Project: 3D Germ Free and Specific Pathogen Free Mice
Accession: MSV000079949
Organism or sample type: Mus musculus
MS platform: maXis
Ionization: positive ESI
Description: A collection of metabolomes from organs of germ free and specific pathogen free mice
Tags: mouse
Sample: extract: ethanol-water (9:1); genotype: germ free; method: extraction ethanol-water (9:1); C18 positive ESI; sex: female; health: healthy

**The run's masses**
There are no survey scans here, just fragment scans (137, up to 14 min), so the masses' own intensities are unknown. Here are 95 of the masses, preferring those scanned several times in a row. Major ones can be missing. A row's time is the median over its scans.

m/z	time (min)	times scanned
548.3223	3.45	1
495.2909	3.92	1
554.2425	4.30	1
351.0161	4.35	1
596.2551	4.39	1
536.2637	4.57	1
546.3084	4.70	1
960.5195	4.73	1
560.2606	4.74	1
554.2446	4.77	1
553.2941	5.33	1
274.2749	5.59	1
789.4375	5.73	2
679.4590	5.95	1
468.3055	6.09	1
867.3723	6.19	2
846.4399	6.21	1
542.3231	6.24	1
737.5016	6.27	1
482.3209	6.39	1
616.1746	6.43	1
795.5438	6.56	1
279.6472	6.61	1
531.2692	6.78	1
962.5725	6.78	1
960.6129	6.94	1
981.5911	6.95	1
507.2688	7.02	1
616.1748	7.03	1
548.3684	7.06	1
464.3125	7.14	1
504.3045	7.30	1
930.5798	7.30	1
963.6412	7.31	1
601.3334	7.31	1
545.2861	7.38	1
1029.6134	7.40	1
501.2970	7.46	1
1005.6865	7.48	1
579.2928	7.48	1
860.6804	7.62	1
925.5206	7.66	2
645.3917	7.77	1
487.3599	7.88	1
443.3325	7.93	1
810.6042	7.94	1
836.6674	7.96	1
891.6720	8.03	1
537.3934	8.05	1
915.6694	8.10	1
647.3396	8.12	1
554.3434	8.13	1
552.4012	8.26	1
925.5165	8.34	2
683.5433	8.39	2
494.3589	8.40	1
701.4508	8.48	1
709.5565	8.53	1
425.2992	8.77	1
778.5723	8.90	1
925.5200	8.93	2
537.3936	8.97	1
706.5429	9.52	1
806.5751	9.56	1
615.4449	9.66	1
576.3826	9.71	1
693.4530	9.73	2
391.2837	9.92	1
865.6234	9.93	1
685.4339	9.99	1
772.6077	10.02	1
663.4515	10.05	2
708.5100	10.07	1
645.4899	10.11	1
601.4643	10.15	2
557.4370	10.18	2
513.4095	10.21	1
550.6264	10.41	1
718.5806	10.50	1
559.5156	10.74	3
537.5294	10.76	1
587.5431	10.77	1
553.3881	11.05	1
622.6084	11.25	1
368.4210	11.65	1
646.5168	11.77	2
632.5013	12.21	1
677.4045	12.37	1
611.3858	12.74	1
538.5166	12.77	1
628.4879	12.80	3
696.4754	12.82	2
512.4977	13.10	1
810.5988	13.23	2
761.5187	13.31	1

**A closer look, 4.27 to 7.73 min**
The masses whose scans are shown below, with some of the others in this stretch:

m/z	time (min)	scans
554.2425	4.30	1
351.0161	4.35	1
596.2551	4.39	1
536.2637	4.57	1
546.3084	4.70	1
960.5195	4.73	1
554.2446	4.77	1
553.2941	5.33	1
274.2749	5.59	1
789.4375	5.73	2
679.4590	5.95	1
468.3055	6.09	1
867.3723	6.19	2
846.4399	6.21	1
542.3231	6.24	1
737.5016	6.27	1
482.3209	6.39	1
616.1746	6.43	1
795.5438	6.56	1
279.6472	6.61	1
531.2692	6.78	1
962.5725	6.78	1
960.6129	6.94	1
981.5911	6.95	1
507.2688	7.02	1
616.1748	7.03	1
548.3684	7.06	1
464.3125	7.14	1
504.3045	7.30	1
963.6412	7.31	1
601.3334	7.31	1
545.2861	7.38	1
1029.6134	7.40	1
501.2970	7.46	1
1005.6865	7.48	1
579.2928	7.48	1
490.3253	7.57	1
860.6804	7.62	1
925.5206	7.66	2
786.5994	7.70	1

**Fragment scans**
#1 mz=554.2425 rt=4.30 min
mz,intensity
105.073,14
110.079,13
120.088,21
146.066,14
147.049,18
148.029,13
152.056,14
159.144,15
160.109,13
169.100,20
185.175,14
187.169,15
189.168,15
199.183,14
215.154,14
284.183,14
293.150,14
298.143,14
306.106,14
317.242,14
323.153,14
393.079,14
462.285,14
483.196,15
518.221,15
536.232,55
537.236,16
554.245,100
Precursor loses H2O to 536.232, 2 H2O to 518.221.

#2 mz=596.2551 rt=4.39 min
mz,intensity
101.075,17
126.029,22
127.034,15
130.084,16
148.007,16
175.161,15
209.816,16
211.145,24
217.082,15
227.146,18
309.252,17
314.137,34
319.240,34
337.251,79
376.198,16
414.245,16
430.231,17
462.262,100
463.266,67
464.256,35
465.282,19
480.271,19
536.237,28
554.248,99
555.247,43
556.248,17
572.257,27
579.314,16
Ion formula probably C26H46NO10S2+.

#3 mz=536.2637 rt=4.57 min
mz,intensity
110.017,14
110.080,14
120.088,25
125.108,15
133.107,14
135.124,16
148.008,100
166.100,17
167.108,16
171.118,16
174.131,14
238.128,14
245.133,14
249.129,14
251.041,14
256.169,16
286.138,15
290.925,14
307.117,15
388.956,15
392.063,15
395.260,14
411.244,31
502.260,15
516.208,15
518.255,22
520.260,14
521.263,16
Ion formula probably C26H43NNaO7S+.

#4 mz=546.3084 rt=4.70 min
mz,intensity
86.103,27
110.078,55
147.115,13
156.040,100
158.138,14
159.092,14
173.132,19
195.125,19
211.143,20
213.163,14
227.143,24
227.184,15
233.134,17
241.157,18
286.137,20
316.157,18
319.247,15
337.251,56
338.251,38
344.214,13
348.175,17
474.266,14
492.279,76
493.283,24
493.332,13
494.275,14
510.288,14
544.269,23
Ion formula probably C27H48NO8S+.

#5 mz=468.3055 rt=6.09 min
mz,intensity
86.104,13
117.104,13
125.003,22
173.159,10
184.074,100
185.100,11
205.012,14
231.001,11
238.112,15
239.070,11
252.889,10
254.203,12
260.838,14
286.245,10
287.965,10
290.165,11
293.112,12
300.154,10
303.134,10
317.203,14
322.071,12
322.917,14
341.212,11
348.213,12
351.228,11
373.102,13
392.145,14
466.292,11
Ion formula probably C22H47NO7P+. This scan alone may not settle the call.

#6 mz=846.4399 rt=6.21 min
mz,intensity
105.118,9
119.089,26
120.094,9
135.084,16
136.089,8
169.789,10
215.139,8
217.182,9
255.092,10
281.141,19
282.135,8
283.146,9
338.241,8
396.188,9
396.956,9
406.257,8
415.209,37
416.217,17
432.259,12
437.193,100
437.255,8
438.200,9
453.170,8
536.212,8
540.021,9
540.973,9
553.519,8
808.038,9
Ion formula probably C48H64NO12+. Another ion of the same compound would help confirm this.
Peaks: 536.212 = C26H34NO11+ | 453.170 = C29H25O5+ | 438.200 = C18H32NO11+ | 437.193 = C33H25O+ | 432.259 = C21H38NO8+ | 415.209 = C24H31O6+ | 406.257 = C23H36NO5+ | 396.188 = C16H30NO10+ | 282.135 = C14H20NO5+ | 281.141 = C18H19NO2+•

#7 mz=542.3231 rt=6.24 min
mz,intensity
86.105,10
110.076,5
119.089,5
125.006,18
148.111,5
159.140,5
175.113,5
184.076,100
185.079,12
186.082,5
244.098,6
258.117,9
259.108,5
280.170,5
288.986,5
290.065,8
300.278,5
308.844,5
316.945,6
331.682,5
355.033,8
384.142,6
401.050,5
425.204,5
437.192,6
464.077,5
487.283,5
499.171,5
Probably LPC 20:5, C28H48NO7P, as [M+H]+.
Peaks: 487.283 = C25H44O7P+ (loss of C3H5N) | 280.170 = C19H22NO+ | 259.108 = C12H20O4P+ | 244.098 = C14H14NO3+ | 184.076 = C12H10NO+ | 148.111 = C10H14N+

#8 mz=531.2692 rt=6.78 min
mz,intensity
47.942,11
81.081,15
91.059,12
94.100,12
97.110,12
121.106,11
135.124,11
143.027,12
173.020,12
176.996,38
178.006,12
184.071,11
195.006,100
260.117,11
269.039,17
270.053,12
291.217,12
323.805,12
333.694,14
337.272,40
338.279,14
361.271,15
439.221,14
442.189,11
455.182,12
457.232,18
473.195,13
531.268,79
Ion formula probably C24H45NaO9P+.

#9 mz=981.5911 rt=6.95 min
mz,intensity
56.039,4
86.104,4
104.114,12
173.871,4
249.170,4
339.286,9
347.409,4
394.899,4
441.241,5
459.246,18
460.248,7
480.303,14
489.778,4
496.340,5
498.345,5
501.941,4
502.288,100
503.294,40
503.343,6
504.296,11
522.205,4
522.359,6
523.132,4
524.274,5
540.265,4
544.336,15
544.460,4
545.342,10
A weak lead: LPE 18:1, C23H46NO7P, [2M+Na]+. Another ion of the same compound would help confirm this.
Peaks: 339.286 = C19H40NaO3+

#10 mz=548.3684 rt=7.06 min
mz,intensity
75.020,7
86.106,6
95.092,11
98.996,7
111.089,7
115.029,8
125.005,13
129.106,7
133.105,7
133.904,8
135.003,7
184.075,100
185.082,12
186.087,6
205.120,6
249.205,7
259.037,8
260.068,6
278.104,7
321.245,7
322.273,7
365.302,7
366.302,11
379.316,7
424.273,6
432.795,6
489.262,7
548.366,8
A weak lead: LPC 20:2 or its isomer PC O-20:2, C28H54NO7P, [M+H]+.
Peaks: 548.366 = C28H55NO7P+ (precursor) | 366.302 = C22H40NO3+ | 322.273 = C20H36NO2+ | 260.068 = C10H15NO5P+ | 259.037 = C10H12O6P+ | 249.205 = C13H29O4+ | 185.082 = C12H11NO+• | 184.075 = C12H10NO+

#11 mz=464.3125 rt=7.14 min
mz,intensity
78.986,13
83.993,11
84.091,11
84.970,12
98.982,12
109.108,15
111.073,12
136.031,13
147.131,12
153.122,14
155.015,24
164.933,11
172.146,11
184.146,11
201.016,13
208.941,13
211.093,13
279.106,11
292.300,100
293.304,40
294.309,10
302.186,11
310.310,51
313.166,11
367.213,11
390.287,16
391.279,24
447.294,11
A weak lead: LPE O-18:2, C23H46NO6P, [M+H]+.

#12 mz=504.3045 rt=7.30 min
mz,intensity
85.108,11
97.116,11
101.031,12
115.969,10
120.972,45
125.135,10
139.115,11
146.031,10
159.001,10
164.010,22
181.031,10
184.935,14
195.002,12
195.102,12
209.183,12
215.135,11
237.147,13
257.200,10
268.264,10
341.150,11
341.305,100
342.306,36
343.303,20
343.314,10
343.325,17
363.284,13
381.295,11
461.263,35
A weak lead: LPE 18:0, C23H48NO7P, [M+Na]+.
Peaks: 461.263 = C21H43NaO7P+ (loss of C2H5N) | 381.295 = C21H42NaO4+ | 341.305 = C21H41O3+ | 268.264 = C17H34NO+ | 195.102 = C11H15O3+ | 195.002 = C3H9NaO6P+

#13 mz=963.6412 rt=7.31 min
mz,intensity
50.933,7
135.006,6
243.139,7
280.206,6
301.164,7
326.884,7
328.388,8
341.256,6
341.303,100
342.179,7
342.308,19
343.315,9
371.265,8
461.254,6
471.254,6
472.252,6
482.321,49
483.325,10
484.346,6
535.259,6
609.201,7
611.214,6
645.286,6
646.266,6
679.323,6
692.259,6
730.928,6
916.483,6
Comes out with scan 12, and the two masses fit one molecule, C23H48NO7P, as [M+Na]+ there and [2M+H]+ here. So this ion is probably C46H97N2O14P2+.

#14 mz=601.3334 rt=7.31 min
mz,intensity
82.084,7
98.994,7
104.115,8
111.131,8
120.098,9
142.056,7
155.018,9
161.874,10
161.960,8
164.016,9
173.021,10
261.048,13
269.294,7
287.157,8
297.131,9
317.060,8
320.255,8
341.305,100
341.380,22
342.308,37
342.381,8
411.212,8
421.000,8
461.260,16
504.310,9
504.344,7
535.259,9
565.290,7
A weak lead: LPI 18:0, C27H53O12P, [M+H]+.
Peaks: 411.212 = C18H36O8P+ | 341.305 = C21H41O3+ | 297.131 = C15H21O6+ | 173.021 = C3H10O6P+

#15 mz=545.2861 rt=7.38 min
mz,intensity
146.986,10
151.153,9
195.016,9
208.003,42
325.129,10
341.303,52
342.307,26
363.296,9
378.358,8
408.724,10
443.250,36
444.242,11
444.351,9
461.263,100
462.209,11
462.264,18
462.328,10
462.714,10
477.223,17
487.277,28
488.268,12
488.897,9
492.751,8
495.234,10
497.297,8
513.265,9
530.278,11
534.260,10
Ion formula probably C25H47NaO9P+. Another ion of the same compound would help confirm this.
Peaks: 487.277 = C23H45NaO7P+ (loss of C2H2O2) | 477.223 = C20H39NaO9P+ (loss of C5H8) | 461.263 = C21H43NaO7P+ (loss of C4H4O2) | 341.303 = C21H41O3+

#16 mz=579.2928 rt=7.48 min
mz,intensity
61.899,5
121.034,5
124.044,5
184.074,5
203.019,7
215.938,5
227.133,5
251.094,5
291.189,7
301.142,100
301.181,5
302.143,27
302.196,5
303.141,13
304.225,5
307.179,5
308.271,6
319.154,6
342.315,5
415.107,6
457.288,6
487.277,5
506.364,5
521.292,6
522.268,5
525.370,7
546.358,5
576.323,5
Ion formula probably C32H44NaO8+.
Peaks: 521.292 = C32H41O6+ | 319.154 = C18H23O5+ | 303.141 = C12H24NaO7+ | 301.181 = C19H25O3+ | 203.019 = C7H7O7+

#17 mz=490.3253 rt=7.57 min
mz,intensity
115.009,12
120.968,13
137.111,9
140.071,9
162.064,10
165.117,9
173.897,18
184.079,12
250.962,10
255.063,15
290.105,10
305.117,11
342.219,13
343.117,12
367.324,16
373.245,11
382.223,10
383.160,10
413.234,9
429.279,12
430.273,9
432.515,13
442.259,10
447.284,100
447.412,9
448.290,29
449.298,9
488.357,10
Ion formula probably C23H50NNaO6P+. This scan alone may not settle the call.

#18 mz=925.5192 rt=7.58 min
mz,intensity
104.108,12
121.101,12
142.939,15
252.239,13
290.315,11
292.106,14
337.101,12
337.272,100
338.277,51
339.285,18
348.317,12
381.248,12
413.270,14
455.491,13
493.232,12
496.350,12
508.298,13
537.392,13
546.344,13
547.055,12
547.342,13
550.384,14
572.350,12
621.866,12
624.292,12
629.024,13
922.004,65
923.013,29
Likely CCCCCC=CCC=CCCCCCCCC(=O)OCC(O)COP(=O)(O)OCC(O)COP(=O)(O)OCC(O)COC(=O)CCCCCCCC=CCC=CCCCCC or a close isomer (C45H82O15P2, [M+H]+). Likely class: Glycerophospholipids.
Chance of each structure for C45H82O15P2 [M+H]+: CCCCCC=CCC=CCCCCCCCC(=O)OCC(O)COP(=O)(O)OCC(O)COP(=O)(O)OCC(O)COC(=O)CCCCCCCC=CCC=CCCCCC, p=43% | CCC=CCC=CCC=CCCCCCCCC(=O)OCC(O)COP(=O)(O)OCC(O)COP(=O)(O)OCC(O)COC(=O)CCCCCCCC=CCCCCCCCC, p=6% | DLCL 36:4, CCCCCC=CC=CCCCCCCCCC(=O)OCC(O)COP(=O)(O)OCC(O)COP(=O)(O)OCC(O)COC(=O)CCCCCCCCC=CC=CCCCCC, p=5% | CCC=CC=CC=CCCCCCCCCCC(=O)OCC(O)COP(=O)(O)OCC(O)COP(=O)(O)OCC(O)COC(=O)CCCCCCCCCC=CCCCCCC, p=5% | CCC=CCC=CCC=CCCCCCCCC(=O)OCC(O)COP(=O)(O)OCC(O)COP(=O)(O)OCC(O)COC(=O)CCCCCCCCCC=CCCCCCC, p=4% | none of these, p=37%
Peaks: 572.350 = C30H53O8P+• | 550.384 = C32H54O7+• | 547.342 = C28H52O8P+ | 537.392 = C28H58O7P+ | 508.298 = C35H40O3+• | 413.270 = C26H37O4+ | 337.272 = C21H37O3+ | 121.101 = C9H13+

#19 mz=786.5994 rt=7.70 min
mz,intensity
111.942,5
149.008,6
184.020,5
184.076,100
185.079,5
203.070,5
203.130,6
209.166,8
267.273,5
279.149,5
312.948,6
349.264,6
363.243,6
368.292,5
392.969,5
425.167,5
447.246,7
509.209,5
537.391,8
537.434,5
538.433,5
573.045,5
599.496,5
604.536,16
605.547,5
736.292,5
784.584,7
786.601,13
Ion formula probably C44H85NO8P+. Likely class: Glycerophospholipids.
Peaks: 786.601 = C44H85NO8P+ (precursor) | 605.547 = C39H73O4+ | 537.391 = C28H58O7P+ | 368.292 = C18H43NO4P+ | 203.070 = C12H11O3+ | 184.076 = C12H10NO+

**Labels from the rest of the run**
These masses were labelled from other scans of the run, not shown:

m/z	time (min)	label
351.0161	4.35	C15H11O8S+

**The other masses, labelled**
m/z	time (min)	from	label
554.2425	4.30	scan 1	not assigned
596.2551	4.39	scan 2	tentatively C26H46NO10S2+
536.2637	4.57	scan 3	tentatively C26H43NNaO7S+
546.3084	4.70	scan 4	tentatively C27H48NO8S+
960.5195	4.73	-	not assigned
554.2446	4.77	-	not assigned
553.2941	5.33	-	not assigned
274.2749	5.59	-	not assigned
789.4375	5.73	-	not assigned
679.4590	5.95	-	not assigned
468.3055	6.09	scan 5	tentatively C22H47NO7P+
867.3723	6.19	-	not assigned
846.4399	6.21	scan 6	tentatively C48H64NO12+
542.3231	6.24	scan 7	likely LPC 20:5, C28H48NO7P [M+H]+
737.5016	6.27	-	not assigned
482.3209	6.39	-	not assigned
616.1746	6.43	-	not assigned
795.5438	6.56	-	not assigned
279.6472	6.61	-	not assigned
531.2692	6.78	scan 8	tentatively C24H45NaO9P+
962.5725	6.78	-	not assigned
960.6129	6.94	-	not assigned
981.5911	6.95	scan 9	tentatively LPE 18:1, C23H46NO7P [2M+Na]+
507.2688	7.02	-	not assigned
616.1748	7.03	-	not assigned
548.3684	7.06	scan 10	tentatively LPC 20:2 or its isomer PC O-20:2, C28H54NO7P [M+H]+
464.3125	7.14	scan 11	tentatively LPE O-18:2, C23H46NO6P [M+H]+
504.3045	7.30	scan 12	tentatively LPE 18:0, C23H48NO7P [M+Na]+
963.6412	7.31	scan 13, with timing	probably [2M+H]+ of the molecule that gives 504.3045 (tentatively LPE 18:0)
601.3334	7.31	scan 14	tentatively LPI 18:0, C27H53O12P [M+H]+
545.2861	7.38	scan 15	tentatively C25H47NaO9P+
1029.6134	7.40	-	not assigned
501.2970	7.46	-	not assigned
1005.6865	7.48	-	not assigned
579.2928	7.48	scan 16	tentatively C32H44NaO8+
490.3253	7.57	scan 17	tentatively C23H50NNaO6P+
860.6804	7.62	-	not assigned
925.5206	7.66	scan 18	likely CCCCCC=CCC=CCCCCCCCC(=O)OCC(O)COP(=O)(O)OCC(O)COP(=O)(O)OCC(O)COC(=O)CCCCCCCC=CCC=CCCCCC or an isomer, C45H82O15P2 [M+H]+
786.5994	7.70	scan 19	tentatively C44H85NO8P+

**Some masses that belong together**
- At 7.30 min, 2 masses probably come from one molecule, tentatively LPE 18:0 (C23H48NO7P): 504.3045 [M+Na]+ and 963.6412 [2M+H]+.